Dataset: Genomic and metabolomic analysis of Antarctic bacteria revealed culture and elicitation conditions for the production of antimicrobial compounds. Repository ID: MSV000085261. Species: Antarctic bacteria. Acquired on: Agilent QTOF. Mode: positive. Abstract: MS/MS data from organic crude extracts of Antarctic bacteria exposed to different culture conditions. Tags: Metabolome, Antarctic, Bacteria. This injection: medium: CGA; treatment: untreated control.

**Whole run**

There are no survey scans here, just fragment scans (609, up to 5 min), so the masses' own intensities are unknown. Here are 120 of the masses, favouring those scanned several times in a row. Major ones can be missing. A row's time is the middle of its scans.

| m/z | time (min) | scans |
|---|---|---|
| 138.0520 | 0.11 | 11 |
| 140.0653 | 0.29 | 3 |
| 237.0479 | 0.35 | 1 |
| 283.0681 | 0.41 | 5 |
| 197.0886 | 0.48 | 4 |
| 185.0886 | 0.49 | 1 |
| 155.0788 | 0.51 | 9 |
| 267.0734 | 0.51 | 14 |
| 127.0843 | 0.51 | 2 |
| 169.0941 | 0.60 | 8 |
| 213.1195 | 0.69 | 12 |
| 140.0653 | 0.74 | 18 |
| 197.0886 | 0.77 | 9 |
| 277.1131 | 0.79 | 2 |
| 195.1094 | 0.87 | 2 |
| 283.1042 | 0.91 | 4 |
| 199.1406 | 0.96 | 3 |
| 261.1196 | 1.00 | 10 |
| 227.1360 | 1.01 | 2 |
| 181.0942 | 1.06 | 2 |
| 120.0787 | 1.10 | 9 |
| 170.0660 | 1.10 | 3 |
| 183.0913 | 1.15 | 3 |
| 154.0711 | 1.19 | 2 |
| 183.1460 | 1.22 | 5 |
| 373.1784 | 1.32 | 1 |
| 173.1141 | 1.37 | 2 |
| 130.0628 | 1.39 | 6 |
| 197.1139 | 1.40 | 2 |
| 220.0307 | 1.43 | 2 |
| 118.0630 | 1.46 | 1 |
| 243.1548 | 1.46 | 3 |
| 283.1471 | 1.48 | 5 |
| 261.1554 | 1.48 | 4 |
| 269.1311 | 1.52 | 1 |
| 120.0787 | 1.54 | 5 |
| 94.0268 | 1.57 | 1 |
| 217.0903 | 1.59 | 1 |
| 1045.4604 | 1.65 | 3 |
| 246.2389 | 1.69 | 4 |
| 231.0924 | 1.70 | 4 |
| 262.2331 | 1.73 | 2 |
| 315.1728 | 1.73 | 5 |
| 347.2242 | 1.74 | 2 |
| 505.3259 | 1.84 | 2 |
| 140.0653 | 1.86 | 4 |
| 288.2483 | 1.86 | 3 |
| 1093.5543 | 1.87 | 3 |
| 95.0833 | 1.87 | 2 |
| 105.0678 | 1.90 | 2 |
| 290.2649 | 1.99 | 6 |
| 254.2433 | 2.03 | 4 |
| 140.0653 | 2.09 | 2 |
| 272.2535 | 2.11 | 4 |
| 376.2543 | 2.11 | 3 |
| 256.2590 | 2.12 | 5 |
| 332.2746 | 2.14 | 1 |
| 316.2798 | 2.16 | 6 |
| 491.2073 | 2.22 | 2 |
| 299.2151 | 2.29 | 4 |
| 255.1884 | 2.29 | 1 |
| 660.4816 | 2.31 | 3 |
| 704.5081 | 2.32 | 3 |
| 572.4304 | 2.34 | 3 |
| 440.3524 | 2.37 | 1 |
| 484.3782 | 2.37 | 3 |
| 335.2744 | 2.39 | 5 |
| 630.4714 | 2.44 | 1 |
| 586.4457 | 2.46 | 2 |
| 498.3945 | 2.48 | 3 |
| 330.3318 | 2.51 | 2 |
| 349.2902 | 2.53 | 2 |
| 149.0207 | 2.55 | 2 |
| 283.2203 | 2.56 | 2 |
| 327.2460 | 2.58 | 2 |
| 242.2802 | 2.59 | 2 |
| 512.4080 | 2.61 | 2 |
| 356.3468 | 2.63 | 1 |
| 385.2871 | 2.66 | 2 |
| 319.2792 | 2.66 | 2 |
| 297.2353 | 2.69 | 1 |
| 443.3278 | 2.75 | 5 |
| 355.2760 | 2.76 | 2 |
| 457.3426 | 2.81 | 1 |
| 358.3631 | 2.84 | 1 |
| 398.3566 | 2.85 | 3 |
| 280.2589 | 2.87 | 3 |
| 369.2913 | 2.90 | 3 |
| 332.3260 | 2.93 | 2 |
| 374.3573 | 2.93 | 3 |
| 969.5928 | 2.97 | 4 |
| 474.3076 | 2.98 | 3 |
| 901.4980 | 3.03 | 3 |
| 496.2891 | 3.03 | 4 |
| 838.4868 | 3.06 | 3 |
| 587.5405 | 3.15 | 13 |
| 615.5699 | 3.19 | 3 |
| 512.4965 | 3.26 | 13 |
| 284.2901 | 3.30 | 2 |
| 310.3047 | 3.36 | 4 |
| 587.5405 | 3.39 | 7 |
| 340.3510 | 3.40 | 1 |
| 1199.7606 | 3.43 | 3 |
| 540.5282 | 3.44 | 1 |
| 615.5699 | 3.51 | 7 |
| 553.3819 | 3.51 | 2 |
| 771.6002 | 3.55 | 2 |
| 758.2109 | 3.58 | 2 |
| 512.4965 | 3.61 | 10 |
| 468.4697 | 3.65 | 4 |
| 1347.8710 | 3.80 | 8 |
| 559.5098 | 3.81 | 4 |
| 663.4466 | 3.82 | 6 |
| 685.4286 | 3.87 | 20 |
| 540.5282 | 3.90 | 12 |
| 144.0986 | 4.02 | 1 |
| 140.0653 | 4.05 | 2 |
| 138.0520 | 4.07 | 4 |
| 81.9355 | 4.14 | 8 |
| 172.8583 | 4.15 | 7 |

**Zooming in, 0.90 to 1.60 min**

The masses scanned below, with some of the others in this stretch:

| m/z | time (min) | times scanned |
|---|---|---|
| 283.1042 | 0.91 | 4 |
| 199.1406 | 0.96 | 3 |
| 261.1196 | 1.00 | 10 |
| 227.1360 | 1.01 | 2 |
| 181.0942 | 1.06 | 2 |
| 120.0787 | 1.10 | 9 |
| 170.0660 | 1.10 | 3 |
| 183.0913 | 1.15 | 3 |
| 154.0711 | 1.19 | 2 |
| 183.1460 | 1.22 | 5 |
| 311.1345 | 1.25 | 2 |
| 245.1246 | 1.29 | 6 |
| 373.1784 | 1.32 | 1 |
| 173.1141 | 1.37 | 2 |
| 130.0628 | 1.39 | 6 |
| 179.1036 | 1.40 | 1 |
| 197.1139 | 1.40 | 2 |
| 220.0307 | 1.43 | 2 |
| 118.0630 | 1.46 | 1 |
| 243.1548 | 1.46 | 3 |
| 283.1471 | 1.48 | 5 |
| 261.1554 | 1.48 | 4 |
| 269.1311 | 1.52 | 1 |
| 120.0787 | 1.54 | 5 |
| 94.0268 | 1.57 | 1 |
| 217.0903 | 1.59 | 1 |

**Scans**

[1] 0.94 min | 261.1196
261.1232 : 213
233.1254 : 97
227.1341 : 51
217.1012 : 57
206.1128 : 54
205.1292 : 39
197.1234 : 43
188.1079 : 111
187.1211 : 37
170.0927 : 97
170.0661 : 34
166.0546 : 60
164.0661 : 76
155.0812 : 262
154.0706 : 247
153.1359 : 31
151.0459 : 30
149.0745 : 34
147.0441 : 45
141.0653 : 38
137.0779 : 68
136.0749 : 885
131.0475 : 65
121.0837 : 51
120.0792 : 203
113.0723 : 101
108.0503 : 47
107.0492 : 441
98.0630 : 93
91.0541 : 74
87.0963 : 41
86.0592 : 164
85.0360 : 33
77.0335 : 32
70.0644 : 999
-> [M+H]+ of C14H16N2O3: cyclo(tyrosyl-prolyl), O=C1NC(Cc2ccc(O)cc2)C(=O)N2CCCC12, or an isomer much like it. Class: Carboxylic acids and derivatives.
Fragment ions: m/z 70.0644 C4H8N+ | m/z 86.0592 C4H8NO+ | m/z 91.0541 C7H7+ | m/z 107.0492 C7H7O+ | m/z 120.0792 C8H10N+ | m/z 131.0475 C9H7O+ | m/z 136.0749 C8H10NO+ | m/z 147.0441 C9H7O2+ | m/z 155.0812 C7H11N2O2+ | m/z 188.1079 C12H14NO+ | m/z 233.1254 C13H17N2O2+ | m/z 261.1232 C14H17N2O3+ precursor

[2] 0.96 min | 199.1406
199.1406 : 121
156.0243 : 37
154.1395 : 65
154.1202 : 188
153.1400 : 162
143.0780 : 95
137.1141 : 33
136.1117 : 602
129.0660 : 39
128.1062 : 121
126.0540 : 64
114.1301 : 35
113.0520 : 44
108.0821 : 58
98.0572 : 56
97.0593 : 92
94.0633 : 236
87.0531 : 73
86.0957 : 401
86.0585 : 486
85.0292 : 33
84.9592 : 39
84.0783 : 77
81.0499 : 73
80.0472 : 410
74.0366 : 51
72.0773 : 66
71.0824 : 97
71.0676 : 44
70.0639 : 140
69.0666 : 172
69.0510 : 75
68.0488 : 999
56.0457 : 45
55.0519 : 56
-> Precursor loses CH3NO to 154.1202. Low-mass fragments fit 86.0957 C5H12N+, 86.0585 C4H8NO+. Formula: undetermined. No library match.

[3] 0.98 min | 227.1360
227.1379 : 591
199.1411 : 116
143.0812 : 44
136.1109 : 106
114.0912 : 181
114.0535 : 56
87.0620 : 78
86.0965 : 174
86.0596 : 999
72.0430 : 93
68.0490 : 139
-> Likely cyclo(L-Leu-L-4-Hyp), CC(C)CC1NC(=O)C2CC(O)CN2C1=O or a close isomer (C11H18N2O3, [M+H]+). Class: Carboxylic acids and derivatives.
Fragment ions: m/z 68.0490 C4H6N+ | m/z 72.0430 C3H6NO+ | m/z 86.0596 C4H8NO+ | m/z 86.0965 C5H12N+ | m/z 114.0535 C5H8NO2+ | m/z 114.0912 C6H12NO+ | m/z 136.1109 C9H14N+ | m/z 143.0812 C6H11N2O2+ | m/z 227.1379 C11H19N2O3+ precursor
Structure candidates for C11H18N2O3 [M+H]+, most likely first: cyclo(L-Leu-L-4-Hyp), CC(C)CC1NC(=O)C2CC(O)CN2C1=O: 0.48 | CCC(C)C1NC(=O)C2CC(O)CN2C1=O: 0.04 | CC(C)CC1NC(=O)C2C(O)CCN2C1=O: 0.04 | other: 0.44

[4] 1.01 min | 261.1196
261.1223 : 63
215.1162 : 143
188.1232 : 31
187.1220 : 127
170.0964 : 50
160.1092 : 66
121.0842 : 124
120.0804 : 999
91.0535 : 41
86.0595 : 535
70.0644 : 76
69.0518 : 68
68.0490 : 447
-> Likely cyclo(-L-Phe-D-6-Hyp), O=C1C(Cc2ccccc2)N=C(O)C2(O)CCCN12 or a close isomer (C14H16N2O3, [M+H]+). Class: Carboxylic acids and derivatives.
Fragment ions: m/z 68.0490 C4H6N+ | m/z 70.0644 C4H8N+ | m/z 86.0595 C4H8NO+ | m/z 91.0535 C7H7+ | m/z 120.0804 C8H10N+ | m/z 170.0964 C12H12N+ | m/z 187.1220 C12H15N2+ | m/z 215.1162 C13H15N2O+ | m/z 261.1223 C14H17N2O3+ precursor
Structure candidates for C14H16N2O3 [M+H]+, most likely first: cyclo(-L-Phe-D-6-Hyp), O=C1C(Cc2ccccc2)N=C(O)C2(O)CCCN12: 0.14 | cyclo(Phe-4-Hyp), O=C1C(Cc2ccccc2)N=C(O)C2CC(O)CN12: 0.14 | 3S-hydroxylcyclo(S-Pro-S-Phe), O=C1NC(Cc2ccccc2)C(=O)N2C(O)CCC12: 0.08 | other: 0.64

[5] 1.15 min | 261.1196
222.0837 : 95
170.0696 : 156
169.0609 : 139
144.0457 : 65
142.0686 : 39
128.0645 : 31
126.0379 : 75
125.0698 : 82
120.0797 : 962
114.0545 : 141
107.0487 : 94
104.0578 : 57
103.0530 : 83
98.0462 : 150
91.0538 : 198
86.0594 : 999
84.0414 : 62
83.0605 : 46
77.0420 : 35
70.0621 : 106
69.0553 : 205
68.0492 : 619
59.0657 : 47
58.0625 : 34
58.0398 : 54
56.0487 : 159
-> C14H17N2O3+; most likely C14H16N2O3 as [M+H]+. No structure assigned. Class: Carboxylic acids and derivatives.
Fragment ions: m/z 56.0487 C3H6N+ | m/z 68.0492 C4H6N+ | m/z 83.0605 C4H7N2+ | m/z 86.0594 C4H8NO+ | m/z 91.0538 C7H7+ | m/z 103.0530 C8H7+ | m/z 107.0487 C7H7O+ | m/z 114.0545 C5H8NO2+ | m/z 120.0797 C8H10N+ | m/z 125.0698 C6H9N2O+ | m/z 169.0609 C7H9N2O3+
Structure candidates for C14H16N2O3 [M+H]+, most likely first: cyclo(Phe-4-Hyp), O=C1C(Cc2ccccc2)N=C(O)C2CC(O)CN12: 0.44 | cyclo(-L-Phe-D-6-Hyp), O=C1C(Cc2ccccc2)N=C(O)C2(O)CCCN12: 0.21 | O=C1NC(Cc2ccccc2)C(=O)N2CCC(O)C12: 0.07 | 3S-hydroxylcyclo(S-Pro-S-Phe), O=C1NC(Cc2ccccc2)C(=O)N2C(O)CCC12: 0.06 | other: 0.22

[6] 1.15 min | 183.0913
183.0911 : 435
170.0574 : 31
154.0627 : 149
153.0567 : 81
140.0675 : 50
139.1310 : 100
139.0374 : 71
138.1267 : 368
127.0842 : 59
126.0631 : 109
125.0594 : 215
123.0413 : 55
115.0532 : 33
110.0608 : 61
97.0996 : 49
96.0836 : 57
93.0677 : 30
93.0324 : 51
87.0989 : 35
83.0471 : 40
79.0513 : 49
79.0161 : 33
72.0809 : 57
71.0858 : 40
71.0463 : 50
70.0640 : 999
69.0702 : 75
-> Ion formula C12H11N2+; adduct and structure open. This scan alone may not settle the call.

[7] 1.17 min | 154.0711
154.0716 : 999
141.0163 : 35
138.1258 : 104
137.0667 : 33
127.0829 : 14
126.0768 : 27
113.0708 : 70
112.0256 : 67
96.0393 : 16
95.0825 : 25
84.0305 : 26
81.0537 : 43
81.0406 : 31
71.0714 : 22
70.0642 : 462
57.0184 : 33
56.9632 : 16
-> Precursor loses C3H6 to 112.0256. Formula: undetermined. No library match.

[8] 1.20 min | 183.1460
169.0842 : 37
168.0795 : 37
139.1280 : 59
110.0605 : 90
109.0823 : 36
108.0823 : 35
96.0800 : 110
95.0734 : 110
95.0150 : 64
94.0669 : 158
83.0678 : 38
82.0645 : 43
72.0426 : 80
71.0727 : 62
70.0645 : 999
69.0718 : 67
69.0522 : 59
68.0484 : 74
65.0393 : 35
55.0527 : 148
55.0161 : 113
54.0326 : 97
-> Low-mass fragments fit 72.0426 C3H6NO+, 55.0527 C4H7+, 55.0161 C3H3O+. Formula: undetermined. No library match.

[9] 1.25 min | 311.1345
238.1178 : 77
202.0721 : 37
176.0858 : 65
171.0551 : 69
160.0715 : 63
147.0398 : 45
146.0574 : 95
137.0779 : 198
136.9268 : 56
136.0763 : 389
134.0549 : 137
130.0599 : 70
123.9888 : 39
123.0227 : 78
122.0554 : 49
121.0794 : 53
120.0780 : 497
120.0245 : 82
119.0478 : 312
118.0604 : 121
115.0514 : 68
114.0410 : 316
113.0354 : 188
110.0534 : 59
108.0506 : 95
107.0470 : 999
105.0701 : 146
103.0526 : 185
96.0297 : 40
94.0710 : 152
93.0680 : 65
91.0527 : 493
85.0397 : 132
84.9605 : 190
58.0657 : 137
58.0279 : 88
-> Ion formula probably C18H19N2O3+. This scan alone may not settle the call.
Fragment ions: m/z 58.0279 C2H4NO+ | m/z 58.0657 C3H8N+ | m/z 85.0397 C3H5N2O+ | m/z 91.0527 C7H7+ | m/z 93.0680 C7H9+ | m/z 103.0526 C8H7+ | m/z 105.0701 C8H9+ | m/z 113.0354 C4H5N2O2+ | m/z 115.0514 C4H7N2O2+ | m/z 119.0478 C8H7O+ | m/z 136.0763 C8H10NO+ | m/z 171.0551 C10H7N2O+
Structure candidates for C18H18N2O3 [M+H]+, most likely first: cyclo(L-Tyr-Phe), O=C1NC(Cc2ccc(O)cc2)C(=O)NC1Cc1ccccc1: 0.20 | other: 0.80

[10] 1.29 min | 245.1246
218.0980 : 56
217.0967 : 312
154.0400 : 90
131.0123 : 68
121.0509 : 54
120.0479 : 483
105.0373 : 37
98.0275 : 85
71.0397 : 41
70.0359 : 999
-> Ion formula probably C12H18N2NaO2+. Another ion of the same compound would help confirm this.

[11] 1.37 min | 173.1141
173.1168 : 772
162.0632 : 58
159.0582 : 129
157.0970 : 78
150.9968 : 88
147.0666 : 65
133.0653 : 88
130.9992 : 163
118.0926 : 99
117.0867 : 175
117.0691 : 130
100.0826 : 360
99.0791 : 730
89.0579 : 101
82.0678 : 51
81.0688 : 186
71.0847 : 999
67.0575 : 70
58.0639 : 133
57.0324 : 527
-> Low-mass fragments fit 89.0579 C4H9O2+. Formula: undetermined. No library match.

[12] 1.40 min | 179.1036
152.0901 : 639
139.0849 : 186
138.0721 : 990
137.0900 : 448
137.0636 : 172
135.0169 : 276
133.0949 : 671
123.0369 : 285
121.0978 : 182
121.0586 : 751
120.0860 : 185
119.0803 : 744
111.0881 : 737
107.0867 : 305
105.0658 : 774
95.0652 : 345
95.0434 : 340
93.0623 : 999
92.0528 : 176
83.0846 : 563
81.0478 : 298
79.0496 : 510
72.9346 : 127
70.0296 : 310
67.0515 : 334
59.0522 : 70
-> Low-mass fragments fit 83.0846 C6H11+. Formula: undetermined. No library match.

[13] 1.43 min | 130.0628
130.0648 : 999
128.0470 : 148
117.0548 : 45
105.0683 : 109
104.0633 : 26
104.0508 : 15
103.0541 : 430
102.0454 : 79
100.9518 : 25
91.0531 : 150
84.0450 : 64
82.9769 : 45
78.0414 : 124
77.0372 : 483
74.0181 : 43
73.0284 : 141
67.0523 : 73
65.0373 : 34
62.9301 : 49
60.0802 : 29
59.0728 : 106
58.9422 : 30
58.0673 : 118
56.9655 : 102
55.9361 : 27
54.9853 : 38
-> Low-mass fragments fit 84.0450 C4H6NO+, 73.0284 C3H5O2+. Formula: undetermined. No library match.

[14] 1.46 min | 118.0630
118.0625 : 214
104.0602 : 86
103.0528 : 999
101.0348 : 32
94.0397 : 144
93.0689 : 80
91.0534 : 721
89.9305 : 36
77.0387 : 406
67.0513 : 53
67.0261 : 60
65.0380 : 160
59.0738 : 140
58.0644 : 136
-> Precursor loses HCN to 91.0534. Formula: undetermined. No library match.

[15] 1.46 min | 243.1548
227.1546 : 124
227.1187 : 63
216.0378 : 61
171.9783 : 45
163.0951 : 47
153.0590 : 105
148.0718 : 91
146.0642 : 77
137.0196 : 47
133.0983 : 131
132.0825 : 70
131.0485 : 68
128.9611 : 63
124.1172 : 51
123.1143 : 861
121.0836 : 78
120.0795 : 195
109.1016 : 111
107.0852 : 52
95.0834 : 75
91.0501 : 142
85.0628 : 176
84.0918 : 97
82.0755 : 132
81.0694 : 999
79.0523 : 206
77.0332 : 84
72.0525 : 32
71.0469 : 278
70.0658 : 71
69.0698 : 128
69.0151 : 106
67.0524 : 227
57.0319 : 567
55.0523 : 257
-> Low-mass fragments fit 109.1016 C8H13+, 70.0658 C4H8N+, 69.0698 C5H9+. Formula: undetermined. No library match.

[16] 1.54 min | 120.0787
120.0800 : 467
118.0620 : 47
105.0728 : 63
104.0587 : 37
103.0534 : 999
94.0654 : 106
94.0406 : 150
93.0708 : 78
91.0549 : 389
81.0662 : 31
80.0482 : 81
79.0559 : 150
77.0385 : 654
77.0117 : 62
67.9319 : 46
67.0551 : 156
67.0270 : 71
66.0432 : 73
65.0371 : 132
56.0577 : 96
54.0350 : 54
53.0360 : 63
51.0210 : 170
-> Ion formula C8H10N+; adduct and structure open.
Fragment ions: m/z 54.0350 C3H4N+ | m/z 65.0371 C5H5+ | m/z 67.0551 C5H7+ | m/z 77.0385 C6H5+ | m/z 80.0482 C5H6N+ | m/z 91.0549 C7H7+ | m/z 93.0708 C7H9+ | m/z 94.0654 C6H8N+ | m/z 103.0534 C8H7+ | m/z 120.0800 C8H10N+ precursor

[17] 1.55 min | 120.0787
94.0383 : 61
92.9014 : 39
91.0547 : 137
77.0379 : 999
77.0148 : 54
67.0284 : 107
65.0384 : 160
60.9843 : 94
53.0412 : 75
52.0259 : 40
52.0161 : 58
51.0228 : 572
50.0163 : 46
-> Ion formula C8H10N+; adduct and structure open. Class: Benzene and substituted derivatives.
Fragment ions: m/z 51.0228 C4H3+ | m/z 65.0384 C5H5+ | m/z 77.0379 C6H5+ | m/z 91.0547 C7H7+

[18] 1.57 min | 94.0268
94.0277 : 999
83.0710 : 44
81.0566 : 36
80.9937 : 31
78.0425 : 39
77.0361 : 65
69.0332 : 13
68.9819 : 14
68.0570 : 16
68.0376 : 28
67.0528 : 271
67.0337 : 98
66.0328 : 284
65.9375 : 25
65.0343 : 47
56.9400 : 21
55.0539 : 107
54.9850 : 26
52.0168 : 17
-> Precursor loses CO to 66.0328. Low-mass fragments fit 52.0168 C3H2N+. Formula: undetermined. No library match.

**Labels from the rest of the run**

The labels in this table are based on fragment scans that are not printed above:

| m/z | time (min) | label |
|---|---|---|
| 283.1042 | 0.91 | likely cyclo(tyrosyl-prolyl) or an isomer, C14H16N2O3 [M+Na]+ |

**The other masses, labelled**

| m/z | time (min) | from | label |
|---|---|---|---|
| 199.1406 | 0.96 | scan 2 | not assigned |
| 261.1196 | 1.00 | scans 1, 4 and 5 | cyclo(tyrosyl-prolyl) or an isomer, C14H16N2O3 [M+H]+ |
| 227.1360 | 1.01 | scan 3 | likely cyclo(L-Leu-L-4-Hyp) or an isomer, C11H18N2O3 [M+H]+ |
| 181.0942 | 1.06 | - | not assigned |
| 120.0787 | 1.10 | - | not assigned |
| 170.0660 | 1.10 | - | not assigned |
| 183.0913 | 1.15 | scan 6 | probably C12H11N2+ |
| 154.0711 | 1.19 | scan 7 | not assigned |
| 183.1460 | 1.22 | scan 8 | not assigned |
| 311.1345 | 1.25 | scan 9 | tentatively C18H19N2O3+ |
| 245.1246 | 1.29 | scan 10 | tentatively C12H18N2NaO2+ |
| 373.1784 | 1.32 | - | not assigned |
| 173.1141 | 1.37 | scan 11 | not assigned |
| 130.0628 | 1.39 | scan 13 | not assigned |
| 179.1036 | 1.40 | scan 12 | not assigned |
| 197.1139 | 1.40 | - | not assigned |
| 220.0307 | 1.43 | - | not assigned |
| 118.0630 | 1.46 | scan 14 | not assigned |
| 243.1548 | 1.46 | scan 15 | not assigned |
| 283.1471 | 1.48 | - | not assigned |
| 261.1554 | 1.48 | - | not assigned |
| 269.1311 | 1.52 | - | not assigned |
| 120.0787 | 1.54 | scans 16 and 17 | C8H10N+ |
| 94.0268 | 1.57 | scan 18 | not assigned |
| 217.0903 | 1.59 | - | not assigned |